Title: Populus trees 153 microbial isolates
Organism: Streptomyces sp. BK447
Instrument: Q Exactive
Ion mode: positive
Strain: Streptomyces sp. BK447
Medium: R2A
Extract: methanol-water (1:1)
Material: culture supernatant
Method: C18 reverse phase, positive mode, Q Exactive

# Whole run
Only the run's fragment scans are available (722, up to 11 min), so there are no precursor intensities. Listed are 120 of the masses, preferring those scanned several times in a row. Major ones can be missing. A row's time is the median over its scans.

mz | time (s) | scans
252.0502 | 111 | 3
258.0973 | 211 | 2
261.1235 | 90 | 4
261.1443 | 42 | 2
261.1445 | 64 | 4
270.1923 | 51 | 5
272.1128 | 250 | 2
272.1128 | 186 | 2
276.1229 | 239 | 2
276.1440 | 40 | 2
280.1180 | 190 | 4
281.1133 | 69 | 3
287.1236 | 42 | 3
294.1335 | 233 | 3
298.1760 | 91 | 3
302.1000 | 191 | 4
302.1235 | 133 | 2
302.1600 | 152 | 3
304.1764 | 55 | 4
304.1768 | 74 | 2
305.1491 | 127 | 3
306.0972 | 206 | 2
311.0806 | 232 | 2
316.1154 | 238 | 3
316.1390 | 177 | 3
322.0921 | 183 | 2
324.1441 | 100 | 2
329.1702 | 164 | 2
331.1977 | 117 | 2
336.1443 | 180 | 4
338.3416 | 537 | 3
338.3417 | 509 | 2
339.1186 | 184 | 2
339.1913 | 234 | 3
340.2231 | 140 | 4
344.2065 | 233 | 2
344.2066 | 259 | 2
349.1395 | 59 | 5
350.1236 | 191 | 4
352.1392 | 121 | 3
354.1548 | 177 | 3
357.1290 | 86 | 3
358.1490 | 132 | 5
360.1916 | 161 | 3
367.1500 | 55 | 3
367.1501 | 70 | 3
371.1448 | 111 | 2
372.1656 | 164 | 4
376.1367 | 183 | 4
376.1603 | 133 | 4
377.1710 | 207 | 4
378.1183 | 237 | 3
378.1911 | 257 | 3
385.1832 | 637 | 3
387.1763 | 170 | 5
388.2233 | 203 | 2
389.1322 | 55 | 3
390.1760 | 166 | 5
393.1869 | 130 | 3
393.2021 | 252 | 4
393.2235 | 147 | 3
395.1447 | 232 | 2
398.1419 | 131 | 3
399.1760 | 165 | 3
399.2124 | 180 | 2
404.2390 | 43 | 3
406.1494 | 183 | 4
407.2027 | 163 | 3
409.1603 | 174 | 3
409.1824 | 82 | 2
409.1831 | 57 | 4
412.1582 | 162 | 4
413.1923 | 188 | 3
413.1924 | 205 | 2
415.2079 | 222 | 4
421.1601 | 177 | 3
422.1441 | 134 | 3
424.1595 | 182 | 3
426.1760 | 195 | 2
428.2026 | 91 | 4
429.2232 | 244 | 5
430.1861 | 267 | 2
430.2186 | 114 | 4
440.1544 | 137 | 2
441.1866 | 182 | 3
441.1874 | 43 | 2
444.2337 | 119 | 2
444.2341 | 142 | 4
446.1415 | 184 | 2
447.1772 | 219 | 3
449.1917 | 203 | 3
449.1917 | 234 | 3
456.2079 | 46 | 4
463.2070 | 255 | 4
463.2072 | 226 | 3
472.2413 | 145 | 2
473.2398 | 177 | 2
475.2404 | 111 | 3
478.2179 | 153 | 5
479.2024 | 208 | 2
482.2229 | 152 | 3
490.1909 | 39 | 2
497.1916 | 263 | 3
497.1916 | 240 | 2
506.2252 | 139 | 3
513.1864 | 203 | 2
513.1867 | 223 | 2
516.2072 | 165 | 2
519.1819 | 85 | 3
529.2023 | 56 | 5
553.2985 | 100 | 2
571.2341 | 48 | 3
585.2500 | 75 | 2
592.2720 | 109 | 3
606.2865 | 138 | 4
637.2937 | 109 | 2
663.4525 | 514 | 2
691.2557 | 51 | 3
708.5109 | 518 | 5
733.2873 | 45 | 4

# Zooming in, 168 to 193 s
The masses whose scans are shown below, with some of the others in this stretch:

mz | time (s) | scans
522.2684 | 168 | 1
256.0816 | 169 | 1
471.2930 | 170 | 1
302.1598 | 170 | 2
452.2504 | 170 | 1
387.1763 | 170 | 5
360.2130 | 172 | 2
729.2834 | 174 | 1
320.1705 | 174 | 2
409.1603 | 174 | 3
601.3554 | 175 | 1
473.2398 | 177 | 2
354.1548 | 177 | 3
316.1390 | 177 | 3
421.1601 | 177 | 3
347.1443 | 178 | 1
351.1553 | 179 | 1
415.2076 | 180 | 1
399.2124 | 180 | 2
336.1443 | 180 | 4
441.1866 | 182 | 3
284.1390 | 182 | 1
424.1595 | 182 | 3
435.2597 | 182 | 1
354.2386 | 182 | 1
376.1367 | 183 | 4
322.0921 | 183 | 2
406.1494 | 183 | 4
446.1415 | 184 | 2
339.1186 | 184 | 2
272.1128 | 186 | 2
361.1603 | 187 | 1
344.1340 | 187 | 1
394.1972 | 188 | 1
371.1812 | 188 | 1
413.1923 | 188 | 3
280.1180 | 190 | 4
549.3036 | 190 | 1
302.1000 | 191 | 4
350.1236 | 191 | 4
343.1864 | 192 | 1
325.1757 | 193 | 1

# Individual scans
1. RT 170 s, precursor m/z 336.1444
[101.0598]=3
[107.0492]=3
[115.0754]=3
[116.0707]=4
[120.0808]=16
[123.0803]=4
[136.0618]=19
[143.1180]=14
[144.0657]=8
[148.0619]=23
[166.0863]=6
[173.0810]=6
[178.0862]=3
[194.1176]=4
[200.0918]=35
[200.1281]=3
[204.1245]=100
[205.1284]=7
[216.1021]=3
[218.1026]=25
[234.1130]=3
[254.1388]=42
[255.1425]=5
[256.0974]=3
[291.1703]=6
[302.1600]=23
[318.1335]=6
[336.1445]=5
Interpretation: Tentative composition C17H22NO6+. A better scan would help confirm this.

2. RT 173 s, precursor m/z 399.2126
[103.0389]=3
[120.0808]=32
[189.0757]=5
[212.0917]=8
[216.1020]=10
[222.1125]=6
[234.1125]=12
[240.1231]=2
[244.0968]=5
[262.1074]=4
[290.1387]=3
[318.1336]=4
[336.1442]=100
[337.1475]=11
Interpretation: Tentative composition C19H31N2O7+.
Peaks:
336.1442: C17H22NO6+
318.1336: C17H20NO5+
234.1125: C13H16NO3+ (loss of C6H15NO4)
222.1125: C12H16NO3+ (loss of C7H15NO4)
216.1020: C13H14NO2+
212.0917: C10H14NO4+ (loss of C9H17NO3)
189.0757: C8H13O5+

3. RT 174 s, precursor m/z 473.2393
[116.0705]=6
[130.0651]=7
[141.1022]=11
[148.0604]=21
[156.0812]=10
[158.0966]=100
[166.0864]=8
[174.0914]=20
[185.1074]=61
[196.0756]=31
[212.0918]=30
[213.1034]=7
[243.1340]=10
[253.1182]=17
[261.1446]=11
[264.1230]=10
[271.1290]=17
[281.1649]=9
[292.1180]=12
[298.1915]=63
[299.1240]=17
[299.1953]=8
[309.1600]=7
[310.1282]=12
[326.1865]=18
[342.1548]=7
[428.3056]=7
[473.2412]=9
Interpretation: Likely formula C24H32N4O6 ([M+H]+, ion C24H33N4O6+).
Peaks:
473.2412: C24H33N4O6+ (precursor)
326.1865: C19H24N3O2+ (loss of C5H9NO4)
310.1282: C15H20NO6+ (loss of C9H13N3)
309.1600: C19H21N2O2+ (loss of C5H12N2O4)
299.1240: C13H19N2O6+ (loss of C11H14N2)
298.1915: C18H24N3O+ (loss of C6H9NO5)
292.1180: C15H18NO5+ (loss of C9H15N3O)
281.1649: C18H21N2O+ (loss of C6H12N2O5)
271.1290: C12H19N2O5+
264.1230: C14H18NO4+
261.1446: C11H21N2O5+
253.1182: C12H17N2O4+
243.1340: C11H19N2O4+
212.0918: C10H14NO4+
196.0756: C13H10NO+
185.1074: C12H13N2+
174.0914: C11H12NO+
166.0864: C9H12NO2+
158.0966: C11H12N+
156.0812: C11H10N+
148.0604: C5H10NO4+
141.1022: C7H13N2O+
130.0651: C9H8N+
116.0705: C5H10NO2+

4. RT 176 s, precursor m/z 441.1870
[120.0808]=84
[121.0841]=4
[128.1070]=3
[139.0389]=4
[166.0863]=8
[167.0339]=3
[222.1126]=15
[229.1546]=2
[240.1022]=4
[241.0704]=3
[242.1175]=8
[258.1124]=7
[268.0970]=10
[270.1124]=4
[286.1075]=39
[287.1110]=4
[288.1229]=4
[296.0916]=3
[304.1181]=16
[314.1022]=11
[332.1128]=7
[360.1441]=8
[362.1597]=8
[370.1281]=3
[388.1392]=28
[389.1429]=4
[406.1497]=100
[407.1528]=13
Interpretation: Tentative composition C20H29N2O9+.
Peaks:
406.1497: C20H24NO8+ (loss of H2O + NH3)
388.1392: C20H22NO7+ (loss of 2 H2O + NH3)
362.1597: C19H24NO6+ (loss of CH5NO3)
360.1441: C19H22NO6+
332.1128: C17H18NO6+
314.1022: C17H16NO5+
304.1181: C16H18NO5+ (loss of C4H11NO4)
258.1124: C15H16NO3+ (loss of C5H13NO6)
242.1175: C15H16NO2+ (loss of C5H13NO7)
222.1126: C12H16NO3+
166.0863: C9H12NO2+
139.0389: C7H7O3+

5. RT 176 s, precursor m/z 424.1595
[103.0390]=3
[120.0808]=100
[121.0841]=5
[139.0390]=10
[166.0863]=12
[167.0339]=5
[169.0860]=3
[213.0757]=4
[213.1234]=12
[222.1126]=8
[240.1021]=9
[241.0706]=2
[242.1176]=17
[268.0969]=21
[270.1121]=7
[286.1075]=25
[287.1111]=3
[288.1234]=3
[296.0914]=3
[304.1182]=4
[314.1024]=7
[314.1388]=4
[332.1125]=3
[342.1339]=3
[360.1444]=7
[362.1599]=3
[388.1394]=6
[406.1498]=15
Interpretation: Likely formula C20H25NO9 ([M+H]+, ion C20H26NO9+).
Peaks:
406.1498: C20H24NO8+ (loss of H2O)
388.1394: C20H22NO7+ (loss of 2 H2O)
360.1444: C19H22NO6+ (loss of CH2O2 + H2O)
314.1024: C17H16NO5+
304.1182: C16H18NO5+ (loss of C4H8O4)
286.1075: C16H16NO4+ (loss of C4H10O5)
270.1121: C16H16NO3+ (loss of C4H10O6)
242.1176: C15H16NO2+ (loss of C5H10O7)
240.1021: C15H14NO2+ (loss of C5H12O7)
222.1126: C12H16NO3+
167.0339: C8H7O4+
166.0863: C9H12NO2+
139.0390: C7H7O3+

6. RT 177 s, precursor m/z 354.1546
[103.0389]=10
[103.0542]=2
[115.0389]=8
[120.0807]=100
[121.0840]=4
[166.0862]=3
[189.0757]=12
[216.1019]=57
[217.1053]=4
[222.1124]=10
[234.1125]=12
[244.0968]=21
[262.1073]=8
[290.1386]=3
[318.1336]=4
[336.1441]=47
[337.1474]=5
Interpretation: Likely formula C17H23NO7 ([M+H]+, ion C17H24NO7+). Likely class: Carboxylic acids and derivatives.
Peaks:
336.1441: C17H22NO6+ (loss of H2O)
318.1336: C17H20NO5+ (loss of 2 H2O)
262.1073: C14H16NO4+ (loss of C3H8O3)
244.0968: C14H14NO3+
234.1125: C13H16NO3+ (loss of C4H8O4)
222.1124: C12H16NO3+ (loss of C5H8O4)
216.1019: C13H14NO2+ (loss of C4H10O5)
189.0757: C8H13O5+ (loss of C9H11NO2)
115.0389: C5H7O3+
103.0389: C4H7O3+

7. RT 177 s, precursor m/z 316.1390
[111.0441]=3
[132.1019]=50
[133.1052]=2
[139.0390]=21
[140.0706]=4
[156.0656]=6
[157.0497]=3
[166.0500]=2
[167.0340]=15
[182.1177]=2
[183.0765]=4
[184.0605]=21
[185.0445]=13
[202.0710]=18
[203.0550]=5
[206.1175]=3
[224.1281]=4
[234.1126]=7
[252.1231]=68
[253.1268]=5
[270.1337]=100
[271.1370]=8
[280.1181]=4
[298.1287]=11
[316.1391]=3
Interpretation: Likely formula C14H21NO7 ([M+H]+, ion C14H22NO7+).
Peaks:
316.1391: C14H22NO7+ (precursor)
298.1287: C14H20NO6+ (loss of H2O)
280.1181: C14H18NO5+ (loss of 2 H2O)
270.1337: C13H20NO5+ (loss of CH2O2)
252.1231: C13H18NO4+ (loss of CH2O2 + H2O)
234.1126: C13H16NO3+
224.1281: C12H18NO3+ (loss of C2H4O4)
203.0550: C8H11O6+ (loss of C6H11NO)
202.0710: C8H12NO5+ (loss of C6H10O2)
185.0445: C8H9O5+ (loss of C6H13NO2)
184.0605: C8H10NO4+ (loss of C6H12O3)
167.0340: C8H7O4+ (loss of C6H15NO3)
156.0656: C7H10NO3+ (loss of C7H12O4)
139.0390: C7H7O3+ (loss of C7H15NO4)
132.1019: C6H14NO2+ (loss of C8H8O5)

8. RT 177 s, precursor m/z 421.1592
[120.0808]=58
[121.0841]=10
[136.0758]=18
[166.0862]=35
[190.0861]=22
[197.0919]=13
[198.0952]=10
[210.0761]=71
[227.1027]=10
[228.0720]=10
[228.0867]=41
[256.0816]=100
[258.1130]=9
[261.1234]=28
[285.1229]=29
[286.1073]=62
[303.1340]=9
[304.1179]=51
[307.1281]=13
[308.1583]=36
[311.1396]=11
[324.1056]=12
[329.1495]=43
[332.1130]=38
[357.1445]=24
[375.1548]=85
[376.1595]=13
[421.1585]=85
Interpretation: Likely formula C20H24N2O8 ([M+H]+, ion C20H25N2O8+).
Peaks:
421.1585: C20H25N2O8+ (precursor)
375.1548: C19H23N2O6+ (loss of CH2O2)
357.1445: C19H21N2O5+ (loss of CH2O2 + H2O)
332.1130: C17H18NO6+ (loss of C3H7NO2)
329.1495: C18H21N2O4+ (loss of C2H4O4)
311.1396: C18H19N2O3+ (loss of C2H6O5)
307.1281: C15H19N2O5+ (loss of C5H6O3)
304.1179: C16H18NO5+ (loss of C4H7NO3)
303.1340: C16H19N2O4+ (loss of C4H6O4)
286.1073: C16H16NO4+ (loss of C4H9NO4)
285.1229: C16H17N2O3+ (loss of C4H8O5)
261.1234: C14H17N2O3+ (loss of C6H8O5)
258.1130: C15H16NO3+ (loss of C5H9NO5)
256.0816: C11H14NO6+ (loss of C9H11NO2)
228.0867: C10H14NO5+ (loss of C10H11NO3)
228.0720: C6H14NO8+ (loss of C14H11N)
227.1027: C10H15N2O4+ (loss of C10H10O4)
210.0761: C10H12NO4+
197.0919: C9H13N2O3+
190.0861: C11H12NO2+
166.0862: C9H12NO2+
136.0758: C8H10NO+

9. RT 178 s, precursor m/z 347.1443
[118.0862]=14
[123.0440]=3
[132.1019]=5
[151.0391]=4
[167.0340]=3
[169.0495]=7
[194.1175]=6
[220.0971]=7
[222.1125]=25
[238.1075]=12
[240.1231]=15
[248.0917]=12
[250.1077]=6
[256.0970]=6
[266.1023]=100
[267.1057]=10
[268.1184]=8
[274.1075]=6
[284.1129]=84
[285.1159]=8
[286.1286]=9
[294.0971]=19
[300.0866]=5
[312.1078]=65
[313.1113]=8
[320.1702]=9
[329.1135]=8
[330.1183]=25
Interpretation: Likely formula C14H19NO8 ([M+NH4]+, ion C14H23N2O8+).
Peaks:
330.1183: C14H20NO8+ (loss of NH3)
312.1078: C14H18NO7+ (loss of H2O + NH3)
294.0971: C14H16NO6+ (loss of 2 H2O + NH3)
286.1286: C13H20NO6+ (loss of CH3NO2)
284.1129: C13H18NO6+ (loss of CH5NO2)
268.1184: C13H18NO5+ (loss of CH5NO3)
266.1023: C13H16NO5+
250.1077: C13H16NO4+
248.0917: C13H14NO4+
240.1231: C12H18NO4+ (loss of C2H5NO4)
238.1075: C12H16NO4+ (loss of C2H7NO4)
222.1125: C12H16NO3+ (loss of C2H7NO5)
220.0971: C12H14NO3+
194.1175: C11H16NO2+ (loss of C3H7NO6)
169.0495: C8H9O4+ (loss of C6H14N2O4)
151.0391: C8H7O3+ (loss of C6H16N2O5)
132.1019: C6H14NO2+
118.0862: C5H12NO2+

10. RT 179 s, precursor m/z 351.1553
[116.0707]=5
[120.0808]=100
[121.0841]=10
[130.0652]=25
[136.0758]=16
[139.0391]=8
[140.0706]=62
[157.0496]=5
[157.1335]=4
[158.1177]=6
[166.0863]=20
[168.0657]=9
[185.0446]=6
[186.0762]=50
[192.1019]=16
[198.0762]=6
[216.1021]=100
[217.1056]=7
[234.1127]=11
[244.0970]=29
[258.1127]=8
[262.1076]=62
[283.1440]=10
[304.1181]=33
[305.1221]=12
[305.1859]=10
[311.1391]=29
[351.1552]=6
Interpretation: Likely formula C17H22N2O6 ([M+H]+, ion C17H23N2O6+). Likely class: Carboxylic acids and derivatives.
Peaks:
351.1552: C17H23N2O6+ (precursor)
304.1181: C16H18NO5+ (loss of CH5NO)
262.1076: C14H16NO4+ (loss of C3H7NO2)
258.1127: C15H16NO3+ (loss of C2H7NO3)
244.0970: C14H14NO3+ (loss of C3H9NO3)
234.1127: C13H16NO3+ (loss of C4H7NO3)
216.1021: C13H14NO2+ (loss of C4H9NO4)
198.0762: C9H12NO4+ (loss of C8H11NO2)
192.1019: C11H14NO2+ (loss of C6H9NO4)
186.0762: C8H12NO4+ (loss of C9H11NO2)
185.0446: C8H9O5+ (loss of C9H14N2O)
168.0657: C8H10NO3+ (loss of C9H13NO3)
166.0863: C9H12NO2+ (loss of C8H11NO4)
158.1177: C8H16NO2+ (loss of C9H7NO4)
157.1335: C8H17N2O+ (loss of C9H6O5)
157.0496: C7H9O4+ (loss of C10H14N2O2)
140.0706: C7H10NO2+
139.0391: C7H7O3+
136.0758: C8H10NO+
130.0652: C9H8N+
116.0707: C5H10NO2+

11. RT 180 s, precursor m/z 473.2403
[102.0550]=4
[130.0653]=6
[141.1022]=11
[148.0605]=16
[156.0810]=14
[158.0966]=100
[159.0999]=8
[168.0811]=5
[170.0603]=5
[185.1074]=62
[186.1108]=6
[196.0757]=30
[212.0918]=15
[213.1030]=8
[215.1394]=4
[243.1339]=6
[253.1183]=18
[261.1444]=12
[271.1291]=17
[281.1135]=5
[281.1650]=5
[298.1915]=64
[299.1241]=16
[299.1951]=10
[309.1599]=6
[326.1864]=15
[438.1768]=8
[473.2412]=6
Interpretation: Likely formula C24H32N4O6 ([M+H]+, ion C24H33N4O6+).
Peaks:
473.2412: C24H33N4O6+ (precursor)
326.1864: C19H24N3O2+ (loss of C5H9NO4)
309.1599: C19H21N2O2+ (loss of C5H12N2O4)
299.1241: C13H19N2O6+ (loss of C11H14N2)
298.1915: C18H24N3O+ (loss of C6H9NO5)
281.1650: C18H21N2O+ (loss of C6H12N2O5)
281.1135: C13H17N2O5+ (loss of C11H16N2O)
271.1291: C12H19N2O5+
261.1444: C11H21N2O5+
253.1183: C12H17N2O4+
243.1339: C11H19N2O4+
215.1394: C10H19N2O3+
213.1030: C13H13N2O+
212.0918: C10H14NO4+
196.0757: C13H10NO+
185.1074: C12H13N2+
170.0603: C11H8NO+
168.0811: C12H10N+
158.0966: C11H12N+
156.0810: C11H10N+
148.0605: C5H10NO4+
141.1022: C7H13N2O+
130.0653: C9H8N+
102.0550: C4H8NO2+

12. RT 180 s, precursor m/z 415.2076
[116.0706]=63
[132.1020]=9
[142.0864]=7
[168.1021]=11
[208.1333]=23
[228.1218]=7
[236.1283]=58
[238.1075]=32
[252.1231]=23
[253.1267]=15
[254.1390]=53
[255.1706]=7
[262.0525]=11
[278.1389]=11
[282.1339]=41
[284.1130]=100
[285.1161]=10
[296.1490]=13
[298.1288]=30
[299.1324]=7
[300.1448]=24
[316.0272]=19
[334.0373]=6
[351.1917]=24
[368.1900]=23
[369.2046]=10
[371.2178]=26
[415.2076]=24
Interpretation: Tentative composition C19H31N2O8+.
Peaks:
415.2076: C19H31N2O8+ (precursor)
371.2178: C18H31N2O6+ (loss of CO2)
351.1917: C18H27N2O5+ (loss of CH2O2 + H2O)
300.1448: C14H22NO6+ (loss of C5H9NO2)
298.1288: C14H20NO6+ (loss of C5H11NO2)
296.1490: C15H22NO5+ (loss of C4H9NO3)
284.1130: C13H18NO6+ (loss of C6H13NO2)
282.1339: C14H20NO5+ (loss of C5H11NO3)
278.1389: C15H20NO4+ (loss of C4H11NO4)
255.1706: C13H23N2O3+ (loss of C6H8O5)
254.1390: C13H20NO4+ (loss of C6H11NO4)
252.1231: C13H18NO4+ (loss of C6H13NO4)
238.1075: C12H16NO4+ (loss of C7H15NO4)
236.1283: C13H18NO3+ (loss of C6H13NO5)
208.1333: C12H18NO2+
168.1021: C9H14NO2+
142.0864: C7H12NO2+
132.1020: C6H14NO2+
116.0706: C5H10NO2+

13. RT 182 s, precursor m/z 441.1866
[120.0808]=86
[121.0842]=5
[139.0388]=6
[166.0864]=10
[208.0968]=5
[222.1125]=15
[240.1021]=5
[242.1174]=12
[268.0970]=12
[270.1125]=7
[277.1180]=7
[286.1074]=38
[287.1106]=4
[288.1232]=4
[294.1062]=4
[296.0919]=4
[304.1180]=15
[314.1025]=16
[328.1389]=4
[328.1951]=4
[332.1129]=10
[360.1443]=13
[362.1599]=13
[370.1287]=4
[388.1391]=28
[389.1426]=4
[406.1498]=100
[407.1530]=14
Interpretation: Comes out with scan 5, and together they fit one molecule, C20H25NO9, as [M+H]+ there and [M+NH4]+ here. So this ion is probably C20H29N2O9+.
Peaks:
406.1498: C20H24NO8+ (loss of H2O + NH3)
388.1391: C20H22NO7+ (loss of 2 H2O + NH3)
362.1599: C19H24NO6+ (loss of CH5NO3)
360.1443: C19H22NO6+
332.1129: C17H18NO6+
328.1389: C15H22NO7+ (loss of C5H7NO2)
314.1025: C17H16NO5+
304.1180: C16H18NO5+ (loss of C4H11NO4)
277.1180: C14H17N2O4+ (loss of C6H12O5)
242.1174: C15H16NO2+ (loss of C5H13NO7)
240.1021: C15H14NO2+
222.1125: C12H16NO3+
208.0968: C11H14NO3+
166.0864: C9H12NO2+
139.0388: C7H7O3+

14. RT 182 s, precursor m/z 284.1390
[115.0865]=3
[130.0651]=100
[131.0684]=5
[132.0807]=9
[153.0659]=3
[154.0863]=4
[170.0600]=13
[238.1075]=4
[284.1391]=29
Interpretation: cyclo(L-Trp-L-Pro), C16H17N3O2, [M+H]+, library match (level 2). SMILES O=C1NC(Cc2c[nH]c3ccccc23)C(=O)N2CCCC12.
Peaks:
284.1391: C16H18N3O2+ (precursor)
170.0600: C11H8NO+ (loss of C5H10N2O)
153.0659: C7H9N2O2+ (loss of C9H9N)
132.0807: C9H10N+ (loss of C7H8N2O2)
130.0651: C9H8N+ indolylmethyl (quinolinium)
115.0865: C5H11N2O+ (loss of C11H7NO)

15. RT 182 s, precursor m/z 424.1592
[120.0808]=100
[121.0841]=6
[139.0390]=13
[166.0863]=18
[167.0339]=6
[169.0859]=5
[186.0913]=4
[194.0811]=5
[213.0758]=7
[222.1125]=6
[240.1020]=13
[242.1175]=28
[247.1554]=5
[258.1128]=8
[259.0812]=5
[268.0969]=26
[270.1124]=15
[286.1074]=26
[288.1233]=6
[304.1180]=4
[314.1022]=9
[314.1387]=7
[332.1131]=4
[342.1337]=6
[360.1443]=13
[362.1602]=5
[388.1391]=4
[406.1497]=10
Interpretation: Likely formula C20H25NO9 ([M+H]+, ion C20H26NO9+). Likely class: Carboxylic acids and derivatives.
Peaks:
406.1497: C20H24NO8+ (loss of H2O)
388.1391: C20H22NO7+ (loss of 2 H2O)
362.1602: C19H24NO6+ (loss of CH2O3)
360.1443: C19H22NO6+ (loss of CH2O2 + H2O)
342.1337: C19H20NO5+
332.1131: C17H18NO6+ (loss of C3H8O3)
314.1387: C18H20NO4+ (loss of C2H6O5)
314.1022: C17H16NO5+
304.1180: C16H18NO5+ (loss of C4H8O4)
288.1233: C16H18NO4+ (loss of C4H8O5)
286.1074: C16H16NO4+ (loss of C4H10O5)
270.1124: C16H16NO3+ (loss of C4H10O6)
259.0812: C11H15O7+ (loss of C9H11NO2)
258.1128: C15H16NO3+ (loss of C5H10O6)
242.1175: C15H16NO2+ (loss of C5H10O7)
240.1020: C15H14NO2+ (loss of C5H12O7)
222.1125: C12H16NO3+
213.0758: C10H13O5+
194.0811: C10H12NO3+
186.0913: C12H12NO+
169.0859: C9H13O3+
167.0339: C8H7O4+
166.0863: C9H12NO2+
139.0390: C7H7O3+

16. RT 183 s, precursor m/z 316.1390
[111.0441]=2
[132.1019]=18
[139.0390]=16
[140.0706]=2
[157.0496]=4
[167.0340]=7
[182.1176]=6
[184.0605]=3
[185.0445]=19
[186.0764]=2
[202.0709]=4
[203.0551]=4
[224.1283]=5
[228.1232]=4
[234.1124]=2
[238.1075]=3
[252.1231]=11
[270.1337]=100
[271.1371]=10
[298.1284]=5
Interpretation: Likely formula C14H21NO7 ([M+H]+, ion C14H22NO7+).
Peaks:
298.1284: C14H20NO6+ (loss of H2O)
270.1337: C13H20NO5+ (loss of CH2O2)
252.1231: C13H18NO4+ (loss of CH2O2 + H2O)
228.1232: C11H18NO4+ (loss of C3H4O3)
224.1283: C12H18NO3+ (loss of C2H4O4)
203.0551: C8H11O6+ (loss of C6H11NO)
185.0445: C8H9O5+ (loss of C6H13NO2)
182.1176: C10H16NO2+ (loss of C4H6O5)
167.0340: C8H7O4+ (loss of C6H15NO3)
139.0390: C7H7O3+ (loss of C7H15NO4)
132.1019: C6H14NO2+ (loss of C8H8O5)

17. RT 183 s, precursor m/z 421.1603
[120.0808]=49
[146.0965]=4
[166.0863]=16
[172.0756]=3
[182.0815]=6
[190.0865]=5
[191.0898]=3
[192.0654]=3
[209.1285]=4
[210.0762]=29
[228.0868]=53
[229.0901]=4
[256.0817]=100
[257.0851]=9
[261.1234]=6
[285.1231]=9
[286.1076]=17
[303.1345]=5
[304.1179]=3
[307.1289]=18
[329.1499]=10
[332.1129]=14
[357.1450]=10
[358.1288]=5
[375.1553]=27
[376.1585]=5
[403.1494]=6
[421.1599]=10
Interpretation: Likely formula C20H24N2O8 ([M+H]+, ion C20H25N2O8+).
Peaks:
421.1599: C20H25N2O8+ (precursor)
403.1494: C20H23N2O7+ (loss of H2O)
375.1553: C19H23N2O6+ (loss of CH2O2)
358.1288: C19H20NO6+ (loss of CH5NO2)
357.1450: C19H21N2O5+ (loss of CH2O2 + H2O)
332.1129: C17H18NO6+ (loss of C3H7NO2)
329.1499: C18H21N2O4+ (loss of C2H4O4)
307.1289: C15H19N2O5+ (loss of C5H6O3)
303.1345: C16H19N2O4+ (loss of C4H6O4)
286.1076: C16H16NO4+ (loss of C4H9NO4)
285.1231: C16H17N2O3+ (loss of C4H8O5)
261.1234: C14H17N2O3+ (loss of C6H8O5)
256.0817: C11H14NO6+ (loss of C9H11NO2)
228.0868: C10H14NO5+ (loss of C10H11NO3)
210.0762: C10H12NO4+
209.1285: C11H17N2O2+
190.0865: C11H12NO2+
182.0815: C9H12NO3+
166.0863: C9H12NO2+

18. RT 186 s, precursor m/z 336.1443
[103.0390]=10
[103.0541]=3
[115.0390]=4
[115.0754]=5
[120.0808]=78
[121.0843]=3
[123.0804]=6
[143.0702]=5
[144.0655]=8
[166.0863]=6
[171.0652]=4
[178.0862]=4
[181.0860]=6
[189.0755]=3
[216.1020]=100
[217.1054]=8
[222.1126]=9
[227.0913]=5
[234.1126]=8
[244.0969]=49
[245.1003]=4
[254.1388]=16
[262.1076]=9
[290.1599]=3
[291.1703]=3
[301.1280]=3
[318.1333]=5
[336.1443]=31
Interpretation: Appears at about the same time as scan 6, and together they fit one molecule, C17H23NO7, as [M+H]+ there and [M+H-H2O]+ here. So this ion is probably C17H22NO6+.
Peaks:
336.1443: C17H22NO6+ (precursor)
318.1333: C17H20NO5+ (loss of H2O)
262.1076: C14H16NO4+ (loss of C3H6O2)
254.1388: C13H20NO4+ (loss of C4H2O2)
244.0969: C14H14NO3+ (loss of C3H8O3)
234.1126: C13H16NO3+ (loss of C4H6O3)
227.0913: C11H15O5+ (loss of C6H7NO)
222.1126: C12H16NO3+ (loss of C5H6O3)
216.1020: C13H14NO2+ (loss of C4H8O4)
181.0860: C10H13O3+ (loss of C7H9NO3)
178.0862: C10H12NO2+ (loss of C7H10O4)
171.0652: C8H11O4+ (loss of C9H11NO2)
166.0863: C9H12NO2+ (loss of C8H10O4)
144.0655: C6H10NO3+ (loss of C11H12O3)
143.0702: C7H11O3+ (loss of C10H11NO3)
123.0804: C8H11O+
115.0754: C6H11O2+
103.0390: C4H7O3+

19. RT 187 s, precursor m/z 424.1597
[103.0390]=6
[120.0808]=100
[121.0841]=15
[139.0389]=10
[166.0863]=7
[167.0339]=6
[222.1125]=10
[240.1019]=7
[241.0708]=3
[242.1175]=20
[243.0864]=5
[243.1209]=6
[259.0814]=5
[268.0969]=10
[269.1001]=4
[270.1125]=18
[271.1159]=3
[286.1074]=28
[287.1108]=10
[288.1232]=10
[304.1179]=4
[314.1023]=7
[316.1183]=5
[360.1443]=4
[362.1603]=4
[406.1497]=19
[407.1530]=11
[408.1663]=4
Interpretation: Likely formula C20H25NO9 ([M+H]+, ion C20H26NO9+).
Peaks:
406.1497: C20H24NO8+ (loss of H2O)
362.1603: C19H24NO6+ (loss of CH2O3)
360.1443: C19H22NO6+ (loss of CH2O2 + H2O)
316.1183: C17H18NO5+ (loss of C3H8O4)
314.1023: C17H16NO5+
288.1232: C16H18NO4+ (loss of C4H8O5)
286.1074: C16H16NO4+ (loss of C4H10O5)
270.1125: C16H16NO3+ (loss of C4H10O6)
259.0814: C11H15O7+ (loss of C9H11NO2)
243.0864: C11H15O6+ (loss of C9H11NO3)
242.1175: C15H16NO2+ (loss of C5H10O7)
240.1019: C15H14NO2+ (loss of C5H12O7)
222.1125: C12H16NO3+
167.0339: C8H7O4+
166.0863: C9H12NO2+
139.0389: C7H7O3+
103.0390: C4H7O3+

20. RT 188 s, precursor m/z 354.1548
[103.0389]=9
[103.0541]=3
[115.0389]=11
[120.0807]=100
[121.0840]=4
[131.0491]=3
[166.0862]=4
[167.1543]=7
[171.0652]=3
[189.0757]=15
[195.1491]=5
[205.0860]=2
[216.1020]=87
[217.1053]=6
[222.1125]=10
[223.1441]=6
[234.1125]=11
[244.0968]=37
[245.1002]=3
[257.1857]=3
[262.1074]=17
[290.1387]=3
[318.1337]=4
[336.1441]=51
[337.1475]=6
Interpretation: Likely formula C17H23NO7 ([M+H]+, ion C17H24NO7+).
Peaks:
336.1441: C17H22NO6+ (loss of H2O)
262.1074: C14H16NO4+ (loss of C3H8O3)
244.0968: C14H14NO3+
234.1125: C13H16NO3+ (loss of C4H8O4)
222.1125: C12H16NO3+ (loss of C5H8O4)
216.1020: C13H14NO2+ (loss of C4H10O5)
189.0757: C8H13O5+ (loss of C9H11NO2)
166.0862: C9H12NO2+ (loss of C8H12O5)
115.0389: C5H7O3+
103.0389: C4H7O3+

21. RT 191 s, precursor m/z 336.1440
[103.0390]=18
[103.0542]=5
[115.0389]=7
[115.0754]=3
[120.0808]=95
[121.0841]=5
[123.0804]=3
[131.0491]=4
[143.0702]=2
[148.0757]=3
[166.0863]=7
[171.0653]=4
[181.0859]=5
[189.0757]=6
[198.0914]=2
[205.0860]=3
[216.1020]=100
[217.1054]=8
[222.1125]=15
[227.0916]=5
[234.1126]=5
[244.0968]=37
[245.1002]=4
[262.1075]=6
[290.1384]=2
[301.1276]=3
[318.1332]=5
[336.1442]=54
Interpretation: This mass peaks at the same time as that of scan 6, and together they fit one molecule, C17H23NO7, as [M+H]+ there and [M+H-H2O]+ here. So this ion is probably C17H22NO6+.
Peaks:
336.1442: C17H22NO6+ (precursor)
318.1332: C17H20NO5+ (loss of H2O)
262.1075: C14H16NO4+ (loss of C3H6O2)
244.0968: C14H14NO3+ (loss of C3H8O3)
234.1126: C13H16NO3+ (loss of C4H6O3)
227.0916: C11H15O5+ (loss of C6H7NO)
222.1125: C12H16NO3+ (loss of C5H6O3)
216.1020: C13H14NO2+ (loss of C4H8O4)
189.0757: C8H13O5+ (loss of C9H9NO)
181.0859: C10H13O3+ (loss of C7H9NO3)
166.0863: C9H12NO2+ (loss of C8H10O4)
131.0491: C9H7O+
115.0389: C5H7O3+
103.0542: C8H7+
103.0390: C4H7O3+

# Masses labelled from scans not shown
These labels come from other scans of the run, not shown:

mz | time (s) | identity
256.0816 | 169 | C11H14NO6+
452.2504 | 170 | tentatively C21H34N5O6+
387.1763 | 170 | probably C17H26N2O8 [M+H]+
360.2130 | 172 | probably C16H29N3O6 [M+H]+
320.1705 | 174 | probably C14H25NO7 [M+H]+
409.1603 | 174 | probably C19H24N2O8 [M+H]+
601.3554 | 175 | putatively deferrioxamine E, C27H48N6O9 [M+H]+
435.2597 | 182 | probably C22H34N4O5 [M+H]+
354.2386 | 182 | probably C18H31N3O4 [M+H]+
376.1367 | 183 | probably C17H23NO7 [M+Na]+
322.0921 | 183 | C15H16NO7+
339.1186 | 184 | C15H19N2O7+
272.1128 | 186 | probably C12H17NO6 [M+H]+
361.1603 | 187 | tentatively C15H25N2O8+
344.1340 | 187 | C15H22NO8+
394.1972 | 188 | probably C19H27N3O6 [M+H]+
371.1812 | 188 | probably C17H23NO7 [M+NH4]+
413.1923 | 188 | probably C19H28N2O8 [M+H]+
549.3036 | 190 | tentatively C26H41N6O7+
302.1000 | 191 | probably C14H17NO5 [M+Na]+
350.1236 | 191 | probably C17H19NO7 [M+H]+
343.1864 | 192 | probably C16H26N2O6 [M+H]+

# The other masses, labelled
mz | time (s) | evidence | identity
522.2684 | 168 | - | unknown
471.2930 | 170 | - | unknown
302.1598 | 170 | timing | probably [M+H-H2O]+ of the molecule that gives 320.1705 (C14H25NO7)
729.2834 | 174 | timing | probably [2M+Na]+ of the molecule that gives 354.1548 (C17H23NO7)
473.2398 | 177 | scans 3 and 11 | probably C24H32N4O6 [M+H]+
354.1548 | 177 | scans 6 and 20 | probably C17H23NO7 [M+H]+
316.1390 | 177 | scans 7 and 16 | probably C14H21NO7 [M+H]+
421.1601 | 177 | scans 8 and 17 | probably C20H24N2O8 [M+H]+
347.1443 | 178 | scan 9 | probably C14H19NO8 [M+NH4]+
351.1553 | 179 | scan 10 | probably C17H22N2O6 [M+H]+
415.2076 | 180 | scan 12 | tentatively C19H31N2O8+
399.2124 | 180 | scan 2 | tentatively C19H31N2O7+
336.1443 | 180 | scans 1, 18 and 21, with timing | probably [M+H-H2O]+ of the molecule that gives 354.1548 (C17H23NO7)
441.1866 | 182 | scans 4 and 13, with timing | probably [M+NH4]+ of the molecule that gives 424.1595 (C20H25NO9)
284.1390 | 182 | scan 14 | putatively cyclo(L-Trp-L-Pro), C16H17N3O2 [M+H]+
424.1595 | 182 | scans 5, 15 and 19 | probably C20H25NO9 [M+H]+
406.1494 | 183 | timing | probably [M+H-H2O]+ of the molecule that gives 424.1595 (C20H25NO9)
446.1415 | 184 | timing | probably [M+Na]+ of the molecule that gives 424.1595 (C20H25NO9)
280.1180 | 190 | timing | probably [M+H]+ of the molecule that gives 302.1000 (C14H17NO5)
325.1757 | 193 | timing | probably [M+H-H2O]+ of the molecule that gives 343.1864 (C16H26N2O6)

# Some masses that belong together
- At 174 s, 2 masses probably come from one molecule, C14H25NO7: 320.1705 [M+H]+ and 302.1598 [M+H-H2O]+.
- At 177 s, 3 masses probably come from one molecule, C17H23NO7: 354.1548 [M+H]+, 336.1443 [M+H-H2O]+ and 729.2834 [2M+Na]+.
- At 182 s, 4 masses probably come from one molecule, C20H25NO9: 424.1595 [M+H]+, 446.1415 [M+Na]+, 441.1866 [M+NH4]+ and 406.1494 [M+H-H2O]+.
- At 191 s, 2 masses probably come from one molecule, C14H17NO5: 302.1000 [M+Na]+ and 280.1180 [M+H]+.
- At 192 s, 2 masses probably come from one molecule, C16H26N2O6: 343.1864 [M+H]+ and 325.1757 [M+H-H2O]+.